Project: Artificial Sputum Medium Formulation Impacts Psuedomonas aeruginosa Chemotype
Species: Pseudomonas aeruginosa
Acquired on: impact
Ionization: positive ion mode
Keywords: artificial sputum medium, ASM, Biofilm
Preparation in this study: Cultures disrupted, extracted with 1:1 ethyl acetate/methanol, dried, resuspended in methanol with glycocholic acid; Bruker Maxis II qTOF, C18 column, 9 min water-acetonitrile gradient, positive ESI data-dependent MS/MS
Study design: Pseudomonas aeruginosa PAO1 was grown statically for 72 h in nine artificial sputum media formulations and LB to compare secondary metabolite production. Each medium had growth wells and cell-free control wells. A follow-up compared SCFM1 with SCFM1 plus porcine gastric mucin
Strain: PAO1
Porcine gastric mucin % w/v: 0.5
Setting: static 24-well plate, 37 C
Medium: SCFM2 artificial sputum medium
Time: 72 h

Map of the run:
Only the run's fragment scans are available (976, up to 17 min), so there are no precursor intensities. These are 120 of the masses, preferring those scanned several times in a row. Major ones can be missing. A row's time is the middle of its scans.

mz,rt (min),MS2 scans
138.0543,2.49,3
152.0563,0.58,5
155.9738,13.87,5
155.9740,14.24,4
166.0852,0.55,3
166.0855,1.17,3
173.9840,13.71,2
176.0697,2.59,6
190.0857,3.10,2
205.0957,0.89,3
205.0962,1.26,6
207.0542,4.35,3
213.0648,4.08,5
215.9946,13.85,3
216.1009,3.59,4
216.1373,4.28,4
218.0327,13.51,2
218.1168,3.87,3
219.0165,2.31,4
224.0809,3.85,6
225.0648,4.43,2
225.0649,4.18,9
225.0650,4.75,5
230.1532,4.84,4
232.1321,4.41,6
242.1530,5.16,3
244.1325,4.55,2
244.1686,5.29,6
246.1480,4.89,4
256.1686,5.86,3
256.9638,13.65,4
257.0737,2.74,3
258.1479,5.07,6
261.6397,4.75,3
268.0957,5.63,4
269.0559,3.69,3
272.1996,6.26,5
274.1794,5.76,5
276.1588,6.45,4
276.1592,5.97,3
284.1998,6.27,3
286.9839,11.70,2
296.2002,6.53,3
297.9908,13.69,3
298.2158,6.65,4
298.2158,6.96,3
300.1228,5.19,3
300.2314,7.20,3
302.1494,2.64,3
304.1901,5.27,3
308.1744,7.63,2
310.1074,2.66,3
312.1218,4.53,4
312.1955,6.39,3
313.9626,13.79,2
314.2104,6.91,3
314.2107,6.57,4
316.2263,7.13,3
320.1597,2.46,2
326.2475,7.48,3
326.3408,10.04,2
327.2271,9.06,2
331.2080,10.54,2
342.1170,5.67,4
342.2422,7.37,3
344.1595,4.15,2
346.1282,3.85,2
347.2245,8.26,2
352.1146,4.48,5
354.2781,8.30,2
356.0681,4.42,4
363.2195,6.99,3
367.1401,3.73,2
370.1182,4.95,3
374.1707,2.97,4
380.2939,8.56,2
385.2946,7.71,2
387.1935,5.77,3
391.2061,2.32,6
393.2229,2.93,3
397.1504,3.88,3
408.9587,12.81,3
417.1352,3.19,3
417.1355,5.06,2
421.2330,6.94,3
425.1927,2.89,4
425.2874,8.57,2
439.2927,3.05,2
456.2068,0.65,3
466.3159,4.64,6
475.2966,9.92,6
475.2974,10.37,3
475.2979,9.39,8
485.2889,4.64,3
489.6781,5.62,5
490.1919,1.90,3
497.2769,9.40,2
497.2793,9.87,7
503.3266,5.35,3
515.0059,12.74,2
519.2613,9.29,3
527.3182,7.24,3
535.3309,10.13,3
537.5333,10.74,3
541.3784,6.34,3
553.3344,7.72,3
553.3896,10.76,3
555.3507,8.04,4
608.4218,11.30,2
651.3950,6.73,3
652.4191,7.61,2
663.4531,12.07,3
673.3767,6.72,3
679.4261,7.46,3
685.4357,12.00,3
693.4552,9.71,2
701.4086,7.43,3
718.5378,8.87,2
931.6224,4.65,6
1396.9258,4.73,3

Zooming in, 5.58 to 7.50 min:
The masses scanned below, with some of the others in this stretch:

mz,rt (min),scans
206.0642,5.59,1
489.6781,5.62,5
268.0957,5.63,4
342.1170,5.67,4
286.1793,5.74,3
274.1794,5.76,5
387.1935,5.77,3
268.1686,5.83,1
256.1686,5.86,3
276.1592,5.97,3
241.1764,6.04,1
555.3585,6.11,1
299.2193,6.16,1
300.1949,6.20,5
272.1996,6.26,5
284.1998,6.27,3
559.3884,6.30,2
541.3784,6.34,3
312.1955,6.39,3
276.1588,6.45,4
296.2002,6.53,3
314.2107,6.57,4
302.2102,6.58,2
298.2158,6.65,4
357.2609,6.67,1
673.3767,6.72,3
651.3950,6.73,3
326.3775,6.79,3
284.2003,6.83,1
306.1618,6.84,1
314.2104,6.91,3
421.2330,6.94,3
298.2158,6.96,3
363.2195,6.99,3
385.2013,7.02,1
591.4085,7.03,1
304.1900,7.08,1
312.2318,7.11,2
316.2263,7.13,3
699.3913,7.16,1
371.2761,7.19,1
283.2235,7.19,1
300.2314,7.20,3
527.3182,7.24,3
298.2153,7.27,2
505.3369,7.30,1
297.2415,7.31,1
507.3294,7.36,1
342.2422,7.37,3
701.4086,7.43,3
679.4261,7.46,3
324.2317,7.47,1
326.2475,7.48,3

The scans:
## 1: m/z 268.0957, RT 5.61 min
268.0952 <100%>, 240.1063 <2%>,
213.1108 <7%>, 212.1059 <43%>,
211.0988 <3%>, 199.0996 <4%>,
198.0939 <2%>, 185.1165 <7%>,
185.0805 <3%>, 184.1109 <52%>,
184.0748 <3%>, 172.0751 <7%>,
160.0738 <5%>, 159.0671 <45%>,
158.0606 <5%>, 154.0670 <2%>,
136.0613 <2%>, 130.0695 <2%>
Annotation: Composition C16H14NO3+; not identified further.
Peak assignments:
- m/z 268.0952 C16H14NO3+ precursor
- m/z 212.1059 C14H14NO+ (loss of C2O2)
- m/z 184.1109 C13H14N+ (loss of C3O3)
- m/z 184.0748 C12H10NO+ (loss of C4H4O2)
- m/z 172.0751 C11H10NO+ (loss of C5H4O2)
- m/z 159.0671 C10H9NO+•

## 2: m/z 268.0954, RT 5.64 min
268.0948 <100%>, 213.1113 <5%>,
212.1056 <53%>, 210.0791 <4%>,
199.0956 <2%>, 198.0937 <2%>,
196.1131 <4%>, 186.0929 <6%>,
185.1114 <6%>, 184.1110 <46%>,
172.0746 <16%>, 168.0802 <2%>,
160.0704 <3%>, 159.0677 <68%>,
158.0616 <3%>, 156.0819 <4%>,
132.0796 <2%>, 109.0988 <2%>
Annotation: Composition C16H14NO3+; not identified further.
Peak assignments:
- m/z 268.0948 C16H14NO3+ precursor
- m/z 212.1056 C14H14NO+ (loss of C2O2)
- m/z 184.1110 C13H14N+ (loss of C3O3)
- m/z 172.0746 C11H10NO+ (loss of C5H4O2)
- m/z 159.0677 C10H9NO+•

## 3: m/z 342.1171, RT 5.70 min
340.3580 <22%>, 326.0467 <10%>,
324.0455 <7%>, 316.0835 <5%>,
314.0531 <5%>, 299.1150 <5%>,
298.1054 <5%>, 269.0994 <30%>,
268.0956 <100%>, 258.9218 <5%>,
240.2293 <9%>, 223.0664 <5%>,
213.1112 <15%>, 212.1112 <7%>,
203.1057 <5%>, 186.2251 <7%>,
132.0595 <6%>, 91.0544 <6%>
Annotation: Best ion formula, uncertain: C16H16N5O4+. This spectrum alone may not be enough to confirm it.

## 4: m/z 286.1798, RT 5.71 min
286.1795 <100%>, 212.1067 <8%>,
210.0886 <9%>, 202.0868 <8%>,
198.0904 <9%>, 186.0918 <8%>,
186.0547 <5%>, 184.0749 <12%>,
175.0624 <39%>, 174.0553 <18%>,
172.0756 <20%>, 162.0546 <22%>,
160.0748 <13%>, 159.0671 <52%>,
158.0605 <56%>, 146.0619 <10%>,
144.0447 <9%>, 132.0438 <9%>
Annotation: Composition C18H24NO2+; not identified further.
Peak assignments:
- m/z 286.1795 C18H24NO2+ precursor
- m/z 212.1067 C14H14NO+ (loss of C4H10O)
- m/z 198.0904 C13H12NO+ (loss of C5H12O)
- m/z 186.0547 C11H8NO2+
- m/z 184.0749 C12H10NO+
- m/z 175.0624 C10H9NO2+•
- m/z 172.0756 C11H10NO+
- m/z 162.0546 C9H8NO2+
- m/z 160.0748 C10H10NO+
- m/z 159.0671 C10H9NO+•
- m/z 144.0447 C9H6NO+
- m/z 132.0438 C8H6NO+

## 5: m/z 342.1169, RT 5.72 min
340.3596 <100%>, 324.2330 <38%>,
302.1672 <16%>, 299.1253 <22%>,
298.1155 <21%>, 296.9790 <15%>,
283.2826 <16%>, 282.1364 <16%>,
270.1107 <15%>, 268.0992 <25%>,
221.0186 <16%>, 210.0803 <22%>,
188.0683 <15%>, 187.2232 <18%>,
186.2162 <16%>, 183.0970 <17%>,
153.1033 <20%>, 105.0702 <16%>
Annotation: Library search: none. No confident formula. Small ions: 105.0702 C8H9+.

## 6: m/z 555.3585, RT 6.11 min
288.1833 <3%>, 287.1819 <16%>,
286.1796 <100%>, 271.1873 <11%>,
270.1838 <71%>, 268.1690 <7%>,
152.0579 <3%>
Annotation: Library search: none. Ranked ion formulas (unconfirmed): C27H52N2NaO8+, score 0.17.

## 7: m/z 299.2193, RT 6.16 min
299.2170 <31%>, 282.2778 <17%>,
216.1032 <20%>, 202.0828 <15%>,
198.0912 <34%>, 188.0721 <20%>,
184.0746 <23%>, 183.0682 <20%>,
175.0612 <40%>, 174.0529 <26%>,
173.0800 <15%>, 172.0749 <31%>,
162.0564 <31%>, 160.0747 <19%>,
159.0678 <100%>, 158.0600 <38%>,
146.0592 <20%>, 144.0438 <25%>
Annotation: Best ion formula, uncertain: C17H31O4+. This spectrum alone may not be enough to confirm it. Some main peaks are unassigned, so the spectrum may be mixed.

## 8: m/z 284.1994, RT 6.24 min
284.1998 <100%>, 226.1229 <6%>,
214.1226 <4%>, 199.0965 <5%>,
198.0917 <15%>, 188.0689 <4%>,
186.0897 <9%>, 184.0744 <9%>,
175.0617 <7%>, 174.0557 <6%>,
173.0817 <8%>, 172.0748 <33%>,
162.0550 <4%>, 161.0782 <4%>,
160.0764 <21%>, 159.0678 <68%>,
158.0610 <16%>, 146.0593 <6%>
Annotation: Ion C19H26NO+, likely [M+H]+ of C19H25NO; structure open. A better scan would help confirm this.
Candidates for C19H25NO [M+H]+, with the chance of each:
- CCCCCCCCC=Cc1cc(=O)c2ccccc2[nH]1 (in silico) 0.11
- other 0.89
Peak assignments:
- m/z 284.1998 C19H26NO+ precursor
- m/z 226.1229 C15H16NO+ (loss of C4H10)
- m/z 214.1226 C14H16NO+ (loss of C5H10)
- m/z 186.0897 C12H12NO+ (loss of C7H14)
- m/z 172.0748 C11H10NO+
- m/z 159.0678 C10H9NO+•
- m/z 146.0593 C9H8NO+

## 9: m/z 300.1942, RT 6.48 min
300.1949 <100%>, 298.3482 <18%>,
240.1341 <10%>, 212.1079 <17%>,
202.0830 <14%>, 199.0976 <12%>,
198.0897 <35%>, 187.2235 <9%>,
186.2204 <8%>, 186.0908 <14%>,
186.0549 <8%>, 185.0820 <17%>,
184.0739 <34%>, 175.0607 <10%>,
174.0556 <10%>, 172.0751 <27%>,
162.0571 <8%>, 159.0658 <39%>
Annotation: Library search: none. No confident formula. Small ions: 159.0658 C8H7N4+.

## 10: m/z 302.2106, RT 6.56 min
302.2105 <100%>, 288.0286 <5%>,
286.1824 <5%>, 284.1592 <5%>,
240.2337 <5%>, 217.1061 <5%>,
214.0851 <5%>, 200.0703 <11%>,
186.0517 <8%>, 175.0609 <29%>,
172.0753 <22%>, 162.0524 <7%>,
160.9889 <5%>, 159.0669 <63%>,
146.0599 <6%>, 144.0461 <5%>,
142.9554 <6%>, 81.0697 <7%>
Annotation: Ion C19H28NO2+, likely [M+H]+ of C19H27NO2; structure open.
Peak assignments:
- m/z 302.2105 C19H28NO2+ precursor
- m/z 172.0753 C11H10NO+
- m/z 159.0669 C10H9NO+•
- m/z 146.0599 C9H8NO+
- m/z 81.0697 C6H9+

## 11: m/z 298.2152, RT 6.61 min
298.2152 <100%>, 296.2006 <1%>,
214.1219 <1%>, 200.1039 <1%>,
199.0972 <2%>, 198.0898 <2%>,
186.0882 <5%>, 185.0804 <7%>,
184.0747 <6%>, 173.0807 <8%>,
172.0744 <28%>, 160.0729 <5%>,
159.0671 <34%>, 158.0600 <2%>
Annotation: [M+H]+ of C20H27NO; a weak lead is CCCCCCCCC=CCc1cc(=O)c2ccccc2[nH]1 or something close to it. Likely class: Quinolines and derivatives.
Peak assignments:
- m/z 298.2152 C20H28NO+ precursor
- m/z 198.0898 C13H12NO+
- m/z 184.0747 C12H10NO+
- m/z 172.0744 C11H10NO+
- m/z 159.0671 C10H9NO+•
- m/z 158.0600 C10H8NO+

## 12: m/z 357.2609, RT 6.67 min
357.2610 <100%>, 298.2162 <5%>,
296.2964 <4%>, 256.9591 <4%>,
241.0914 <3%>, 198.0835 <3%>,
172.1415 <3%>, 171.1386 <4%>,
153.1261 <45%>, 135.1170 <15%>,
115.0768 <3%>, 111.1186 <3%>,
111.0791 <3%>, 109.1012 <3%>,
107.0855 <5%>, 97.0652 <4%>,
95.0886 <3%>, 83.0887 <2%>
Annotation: Ion C20H37O5+, likely [M+H]+ of C20H36O5; structure open. A better scan would help confirm this.
Peak assignments:
- m/z 357.2610 C20H37O5+ precursor
- m/z 153.1261 C10H17O+
- m/z 135.1170 C10H15+
- m/z 111.0791 C7H11O+
- m/z 109.1012 C8H13+
- m/z 107.0855 C8H11+
- m/z 97.0652 C6H9O+

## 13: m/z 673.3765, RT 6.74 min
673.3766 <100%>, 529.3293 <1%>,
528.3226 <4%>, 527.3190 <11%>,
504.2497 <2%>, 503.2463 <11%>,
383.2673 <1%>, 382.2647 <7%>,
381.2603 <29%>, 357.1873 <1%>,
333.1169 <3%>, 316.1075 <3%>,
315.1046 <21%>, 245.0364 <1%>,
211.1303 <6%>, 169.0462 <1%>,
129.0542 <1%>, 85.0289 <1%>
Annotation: [M+Na]+ of C32H58O13; a weak lead is Rha-Rha-C10-C10, CCCCCCCC(CC(=O)O)OC(=O)CC(CCCCCCC)OC1OC(C)C(O)C(O)C1OC1OC(C)C(O)C(O)C1O or something close to it. Likely class: Fatty Acyls.
Peak assignments:
- m/z 673.3766 C32H58NaO13+ precursor
- m/z 357.1873 C16H30NaO7+
- m/z 333.1169 C14H21O9+
- m/z 315.1046 C12H20NaO8+
- m/z 211.1303 C10H20NaO3+
- m/z 169.0462 C6H10NaO4+

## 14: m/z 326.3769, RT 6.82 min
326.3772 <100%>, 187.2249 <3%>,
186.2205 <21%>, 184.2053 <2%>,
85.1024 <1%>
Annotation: Likely Didecyl-dimethylammonium, CCCCCCCCCC[N+](C)(C)CCCCCCCCCC or a close isomer (C22H48N, [M]+).
Peak assignments:
- m/z 326.3772 C22H48N+ precursor
- m/z 186.2205 C12H28N+
- m/z 184.2053 C12H26N+

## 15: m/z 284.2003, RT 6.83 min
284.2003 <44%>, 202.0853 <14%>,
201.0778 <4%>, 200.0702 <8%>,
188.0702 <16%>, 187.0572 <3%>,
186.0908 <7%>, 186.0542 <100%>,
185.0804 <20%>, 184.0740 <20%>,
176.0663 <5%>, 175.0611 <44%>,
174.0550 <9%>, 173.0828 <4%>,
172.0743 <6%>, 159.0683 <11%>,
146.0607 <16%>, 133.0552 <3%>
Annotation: Reads as calcium adduct ion (CaC13H30N3O+).

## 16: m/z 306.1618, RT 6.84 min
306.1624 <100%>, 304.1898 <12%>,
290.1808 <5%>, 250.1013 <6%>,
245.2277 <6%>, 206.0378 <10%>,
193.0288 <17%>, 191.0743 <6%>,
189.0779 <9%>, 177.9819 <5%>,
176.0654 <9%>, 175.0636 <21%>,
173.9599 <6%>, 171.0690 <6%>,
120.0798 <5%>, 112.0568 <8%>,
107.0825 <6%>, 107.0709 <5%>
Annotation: Best ion formula, uncertain: C18H25ClNO+. A better scan would help confirm this.

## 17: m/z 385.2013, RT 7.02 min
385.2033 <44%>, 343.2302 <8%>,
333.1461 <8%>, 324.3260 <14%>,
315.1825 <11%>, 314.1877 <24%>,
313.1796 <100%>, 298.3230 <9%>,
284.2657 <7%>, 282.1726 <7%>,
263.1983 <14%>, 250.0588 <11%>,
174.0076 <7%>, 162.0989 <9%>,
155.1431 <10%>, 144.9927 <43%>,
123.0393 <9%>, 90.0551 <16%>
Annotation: Best ion formula, uncertain: C18H34NaO5S+. A better scan would help confirm this.
Peak assignments:
- m/z 385.2033 C18H34NaO5S+ precursor
- m/z 313.1796 C15H30NaO3S+ (loss of C3H4O2)
- m/z 263.1983 C15H28NaO2+
- m/z 155.1431 C10H19O+
- m/z 144.9927 C3H6NaO3S+

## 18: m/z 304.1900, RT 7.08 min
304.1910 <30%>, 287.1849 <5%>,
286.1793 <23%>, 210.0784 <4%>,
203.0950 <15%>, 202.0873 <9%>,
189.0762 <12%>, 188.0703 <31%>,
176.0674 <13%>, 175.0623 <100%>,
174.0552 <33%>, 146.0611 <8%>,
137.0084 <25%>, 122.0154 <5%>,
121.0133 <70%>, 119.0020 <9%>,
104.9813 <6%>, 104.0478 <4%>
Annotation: Best ion formula, uncertain: C18H26NO3+. A better scan would help confirm this.
Peak assignments:
- m/z 304.1910 C18H26NO3+ precursor
- m/z 286.1793 C18H24NO2+ (loss of H2O)
- m/z 188.0703 C11H10NO2+
- m/z 175.0623 C10H9NO2+•
- m/z 174.0552 C10H8NO2+

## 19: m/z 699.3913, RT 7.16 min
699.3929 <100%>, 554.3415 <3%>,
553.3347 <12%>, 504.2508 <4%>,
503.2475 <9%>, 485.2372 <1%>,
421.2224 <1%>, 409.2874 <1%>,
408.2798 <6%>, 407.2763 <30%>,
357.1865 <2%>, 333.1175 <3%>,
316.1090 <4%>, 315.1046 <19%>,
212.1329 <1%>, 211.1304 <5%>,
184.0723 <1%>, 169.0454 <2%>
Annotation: Ion C34H60NaO13+, likely [M+Na]+ of C34H60O13; structure open.
Candidates for C34H60O13 [M+Na]+, with the chance of each:
- CCCCCCCC=CC(CC(=O)O)OC(=O)CC(CCCCCCC)OC1OC(C)C(O)C(O)C1OC1OC(C)C(O)C(O)C1O (in silico) 0.12
- other 0.88
Peak assignments:
- m/z 699.3929 C34H60NaO13+ precursor
- m/z 503.2475 C24H39O11+
- m/z 357.1865 C16H30NaO7+
- m/z 333.1175 C14H21O9+
- m/z 315.1046 C12H20NaO8+
- m/z 211.1304 C10H20NaO3+

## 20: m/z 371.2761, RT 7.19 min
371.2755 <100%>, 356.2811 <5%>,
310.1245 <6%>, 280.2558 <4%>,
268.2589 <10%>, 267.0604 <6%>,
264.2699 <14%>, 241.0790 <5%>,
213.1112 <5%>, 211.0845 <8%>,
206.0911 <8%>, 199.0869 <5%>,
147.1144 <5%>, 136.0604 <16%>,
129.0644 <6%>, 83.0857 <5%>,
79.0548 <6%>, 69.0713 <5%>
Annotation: Best ion formula, uncertain: C19H40NaO5+. This ion alone may not settle the call.

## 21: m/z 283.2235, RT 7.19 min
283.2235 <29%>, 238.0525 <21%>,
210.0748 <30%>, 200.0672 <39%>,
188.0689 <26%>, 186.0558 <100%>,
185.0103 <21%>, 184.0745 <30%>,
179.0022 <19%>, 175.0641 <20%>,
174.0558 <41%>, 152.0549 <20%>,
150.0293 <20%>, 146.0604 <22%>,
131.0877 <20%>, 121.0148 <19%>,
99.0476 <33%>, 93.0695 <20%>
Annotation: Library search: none. No confident formula.

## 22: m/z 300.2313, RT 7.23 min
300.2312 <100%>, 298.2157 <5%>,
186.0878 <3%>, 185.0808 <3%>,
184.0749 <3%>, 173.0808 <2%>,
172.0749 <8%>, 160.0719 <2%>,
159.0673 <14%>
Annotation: [M+H]+ of C20H29NO; a weak lead is 2-Undecyl-4(1H)-quinolinone, CCCCCCCCCCCc1cc(=O)c2ccccc2[nH]1 or something close to it.
Peak assignments:
- m/z 300.2312 C20H30NO+ precursor
- m/z 172.0749 C11H10NO+
- m/z 159.0673 C10H9NO+•

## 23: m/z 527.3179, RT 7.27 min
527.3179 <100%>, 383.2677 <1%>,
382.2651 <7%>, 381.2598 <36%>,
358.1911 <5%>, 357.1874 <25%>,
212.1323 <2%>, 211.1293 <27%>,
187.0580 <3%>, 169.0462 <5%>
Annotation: Likely Rha-C10-C10, CCCCCCCC(CC(=O)O)OC(=O)CC(CCCCCCC)OC1OC(C)C(O)C(O)C1O or a close isomer (C26H48O9, [M+Na]+).
Peak assignments:
- m/z 527.3179 C26H48NaO9+ precursor
- m/z 381.2598 C20H38NaO5+
- m/z 357.1874 C16H30NaO7+
- m/z 211.1293 C10H20NaO3+
- m/z 169.0462 C6H10NaO4+

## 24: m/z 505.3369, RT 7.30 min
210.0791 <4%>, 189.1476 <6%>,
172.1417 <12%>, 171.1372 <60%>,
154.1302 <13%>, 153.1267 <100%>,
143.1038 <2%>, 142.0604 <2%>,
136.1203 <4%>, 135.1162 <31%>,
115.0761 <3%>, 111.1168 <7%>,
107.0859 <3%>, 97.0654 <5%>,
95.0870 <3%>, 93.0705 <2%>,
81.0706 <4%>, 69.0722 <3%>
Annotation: Appears at about the same time as scan 23, and the two masses fit one molecule, C26H48O9, as [M+Na]+ there and [M+H]+ here. Level 2: Rha-C10-C10 | C26H48O9 | [M+H]+ | CCCCCCCC(CC(=O)O)OC(=O)CC(CCCCCCC)OC1OC(C)C(O)C(O)C1O Stereochemistry is not determined.
Peak assignments:
- m/z 189.1476 C10H21O3+
- m/z 171.1372 C10H19O2+
- m/z 153.1267 C10H17O+
- m/z 135.1162 C10H15+
- m/z 111.1168 C8H15+
- m/z 107.0859 C8H11+
- m/z 97.0654 C6H9O+
- m/z 93.0705 C7H9+

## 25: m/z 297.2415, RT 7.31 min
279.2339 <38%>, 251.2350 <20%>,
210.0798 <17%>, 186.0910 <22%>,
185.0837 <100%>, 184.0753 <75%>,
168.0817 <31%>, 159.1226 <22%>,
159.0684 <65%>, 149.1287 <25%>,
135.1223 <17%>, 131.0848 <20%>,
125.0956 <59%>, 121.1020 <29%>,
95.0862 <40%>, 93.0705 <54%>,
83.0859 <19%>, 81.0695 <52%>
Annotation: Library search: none. No confident formula. Small ions: 125.0956 C8H13O+, 83.0859 C6H11+, 81.0695 C6H9+.

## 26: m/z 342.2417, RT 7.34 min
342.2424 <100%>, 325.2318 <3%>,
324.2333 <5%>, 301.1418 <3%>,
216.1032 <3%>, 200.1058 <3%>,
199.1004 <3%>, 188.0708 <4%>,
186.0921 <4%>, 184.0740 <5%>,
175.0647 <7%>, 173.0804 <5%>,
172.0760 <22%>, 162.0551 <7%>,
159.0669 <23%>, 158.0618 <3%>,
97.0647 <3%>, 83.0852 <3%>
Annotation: Composition C22H32NO2+; not identified further. A better scan would help confirm this.
Peak assignments:
- m/z 342.2424 C22H32NO2+ precursor
- m/z 200.1058 C13H14NO+
- m/z 188.0708 C11H10NO2+
- m/z 172.0760 C11H10NO+
- m/z 162.0551 C9H8NO2+
- m/z 159.0669 C10H9NO+•
- m/z 97.0647 C6H9O+
- m/z 83.0852 C6H11+

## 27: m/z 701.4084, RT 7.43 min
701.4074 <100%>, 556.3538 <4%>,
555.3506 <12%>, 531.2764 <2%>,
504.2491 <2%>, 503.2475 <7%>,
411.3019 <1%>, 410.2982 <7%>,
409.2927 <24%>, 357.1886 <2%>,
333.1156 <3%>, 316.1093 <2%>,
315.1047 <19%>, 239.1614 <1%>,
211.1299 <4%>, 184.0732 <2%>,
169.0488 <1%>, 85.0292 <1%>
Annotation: [M+Na]+ of C34H62O13; a weak lead is CCCCCCCCCC(CC(=O)O)OC(=O)CC(CCCCCCC)OC1OC(C)C(O)C(O)C1OC1OC(C)C(O)C(O)C1O or something close to it.
Candidates for C34H62O13 [M+Na]+, with the chance of each:
- CCCCCCCCCC(CC(=O)O)OC(=O)CC(CCCCCCC)OC1OC(C)C(O)C(O)C1OC1OC(C)C(O)C(O)C1O 0.38
- other 0.62
Peak assignments:
- m/z 701.4074 C34H62NaO13+ precursor
- m/z 503.2475 C24H39O11+
- m/z 315.1047 C12H20NaO8+
- m/z 239.1614 C12H24NaO3+
- m/z 211.1299 C10H20NaO3+

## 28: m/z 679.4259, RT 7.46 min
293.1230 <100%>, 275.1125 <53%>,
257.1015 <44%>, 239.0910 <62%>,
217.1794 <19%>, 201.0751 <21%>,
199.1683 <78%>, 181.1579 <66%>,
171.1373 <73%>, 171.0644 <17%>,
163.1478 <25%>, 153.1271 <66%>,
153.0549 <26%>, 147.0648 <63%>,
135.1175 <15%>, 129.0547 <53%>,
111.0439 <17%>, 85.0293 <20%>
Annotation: Elutes with scan 27, and the two masses fit one molecule, C34H62O13, as [M+Na]+ there and [M+H]+ here. Without that clue: [M+H]+ of C34H62O13; a weak lead is CCCCCCCCCC(CC(=O)OC(CCCCCCC)CC(=O)O)OC1OC(C)C(O)C(O)C1OC1OC(C)C(O)C(O)C1O or something close to it. Likely class: Fatty Acyls.
Candidates for C34H62O13 [M+H]+, with the chance of each:
- CCCCCCCCCC(CC(=O)OC(CCCCCCC)CC(=O)O)OC1OC(C)C(O)C(O)C1OC1OC(C)C(O)C(O)C1O 0.18
- CCCCCCCCCC(CC(=O)O)OC(=O)CC(CCCCCCC)OC1OC(C)C(O)C(O)C1OC1OC(C)C(O)C(O)C1O 0.14
- other 0.68
Peak assignments:
- m/z 293.1230 C12H21O8+
- m/z 275.1125 C12H19O7+
- m/z 257.1015 C12H17O6+
- m/z 239.0910 C12H15O5+
- m/z 217.1794 C12H25O3+
- m/z 201.0751 C9H13O5+
- m/z 199.1683 C12H23O2+
- m/z 181.1579 C12H21O+
- m/z 171.1373 C10H19O2+
- m/z 171.0644 C8H11O4+
- m/z 163.1478 C12H19+
- m/z 153.1271 C10H17O+
- m/z 153.0549 C8H9O3+
- m/z 147.0648 C6H11O4+
- m/z 129.0547 C6H9O3+
- m/z 111.0439 C6H7O2+

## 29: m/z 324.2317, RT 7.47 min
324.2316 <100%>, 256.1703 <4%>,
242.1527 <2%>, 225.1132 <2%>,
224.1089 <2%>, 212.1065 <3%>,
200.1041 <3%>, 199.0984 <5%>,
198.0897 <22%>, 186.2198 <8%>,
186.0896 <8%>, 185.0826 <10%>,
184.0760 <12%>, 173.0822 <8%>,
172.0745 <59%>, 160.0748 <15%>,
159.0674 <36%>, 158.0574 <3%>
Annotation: Best ion formula, uncertain: C22H30NO+.
Peak assignments:
- m/z 324.2316 C22H30NO+ precursor
- m/z 212.1065 C14H14NO+
- m/z 198.0897 C13H12NO+
- m/z 185.0826 C12H11NO+•
- m/z 184.0760 C12H10NO+
- m/z 173.0822 C11H11NO+•
- m/z 172.0745 C11H10NO+
- m/z 160.0748 C10H10NO+
- m/z 159.0674 C10H9NO+•

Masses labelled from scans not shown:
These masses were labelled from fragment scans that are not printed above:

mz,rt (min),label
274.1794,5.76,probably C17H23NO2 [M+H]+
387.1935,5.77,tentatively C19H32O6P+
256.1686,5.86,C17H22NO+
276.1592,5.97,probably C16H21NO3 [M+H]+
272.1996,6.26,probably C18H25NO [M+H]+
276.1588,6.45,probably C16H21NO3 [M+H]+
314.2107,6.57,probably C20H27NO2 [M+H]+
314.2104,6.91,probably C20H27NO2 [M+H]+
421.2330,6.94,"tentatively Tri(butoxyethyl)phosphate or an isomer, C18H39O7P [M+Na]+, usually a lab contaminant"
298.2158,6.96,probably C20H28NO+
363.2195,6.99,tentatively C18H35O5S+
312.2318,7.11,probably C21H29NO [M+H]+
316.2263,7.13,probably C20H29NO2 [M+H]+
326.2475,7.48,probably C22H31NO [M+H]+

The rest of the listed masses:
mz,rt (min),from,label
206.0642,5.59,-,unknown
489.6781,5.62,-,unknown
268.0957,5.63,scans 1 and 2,C16H14NO3+
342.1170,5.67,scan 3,tentatively C16H16N5O4+
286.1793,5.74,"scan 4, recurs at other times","C18H24NO2+ (perhaps background, or a peak's tail)"
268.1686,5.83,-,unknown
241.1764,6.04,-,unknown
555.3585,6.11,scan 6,unknown
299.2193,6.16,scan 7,tentatively C17H31O4+ (the spectrum may be mixed)
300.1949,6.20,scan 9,unknown
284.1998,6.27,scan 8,probably C19H25NO [M+H]+
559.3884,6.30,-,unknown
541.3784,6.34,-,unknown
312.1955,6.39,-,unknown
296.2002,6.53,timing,probably [M+H-H2O]+ of the molecule that gives 314.2107 (C20H27NO2)
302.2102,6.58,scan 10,probably C19H27NO2 [M+H]+
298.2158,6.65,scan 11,"tentatively CCCCCCCCC=CCc1cc(=O)c2ccccc2[nH]1 or an isomer, C20H27NO [M+H]+"
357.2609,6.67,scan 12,probably C20H36O5 [M+H]+
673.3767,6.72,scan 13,"tentatively Rha-Rha-C10-C10 or an isomer, C32H58O13 [M+Na]+"
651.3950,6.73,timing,probably [M+H]+ of the molecule that gives 673.3767 (tentatively Rha-Rha-C10-C10 or an isomer)
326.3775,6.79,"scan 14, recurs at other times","likely Didecyl-dimethylammonium or an isomer, C22H48N [M]+, usually a lab contaminant (perhaps background, or a peak's tail)"
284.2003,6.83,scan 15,probably a calcium adduct ion
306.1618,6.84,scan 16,tentatively C18H25ClNO+
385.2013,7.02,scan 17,tentatively C18H34NaO5S+
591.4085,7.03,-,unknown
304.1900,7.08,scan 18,tentatively C18H26NO3+
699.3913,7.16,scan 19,probably C34H60O13 [M+Na]+
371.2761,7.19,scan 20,tentatively C19H40NaO5+
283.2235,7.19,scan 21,unknown
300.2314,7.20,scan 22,"tentatively 2-Undecyl-4(1H)-quinolinone or an isomer, C20H29NO [M+H]+"
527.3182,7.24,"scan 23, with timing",probably [M+Na]+ of the molecule that gives 505.3369 (putatively Rha-C10-C10 or an isomer)
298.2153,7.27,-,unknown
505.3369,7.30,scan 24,"putatively Rha-C10-C10 or an isomer, C26H48O9 [M+H]+"
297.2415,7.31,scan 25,unknown
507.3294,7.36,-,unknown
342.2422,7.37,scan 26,probably C22H32NO2+
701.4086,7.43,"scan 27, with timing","tentatively CCCCCCCCCC(CC(=O)O)OC(=O)CC(CCCCCCC)OC1OC(C)C(O)C(O)C1OC1OC(C)C(O)C(O)C1O or an isomer, C34H62O13 [M+Na]+, though it may just be [M+Na]+ of the molecule that gives 679.4261 (C34H62O13)"
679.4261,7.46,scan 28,"tentatively CCCCCCCCCC(CC(=O)OC(CCCCCCC)CC(=O)O)OC1OC(C)C(O)C(O)C1OC1OC(C)C(O)C(O)C1O or an isomer, C34H62O13 [M+H]+"
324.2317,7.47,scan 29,tentatively C22H30NO+

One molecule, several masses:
- At 6.57 min, 2 masses probably come from one molecule, C20H27NO2: 314.2107 [M+H]+ and 296.2002 [M+H-H2O]+.
- At 6.72 min, 2 masses probably come from one molecule, tentatively Rha-Rha-C10-C10 or an isomer (C32H58O13): 673.3767 [M+Na]+ and 651.3950 [M+H]+.
- At 7.30 min, 2 masses probably come from one molecule, putatively Rha-C10-C10 or an isomer (C26H48O9): 505.3369 [M+H]+ and 527.3182 [M+Na]+.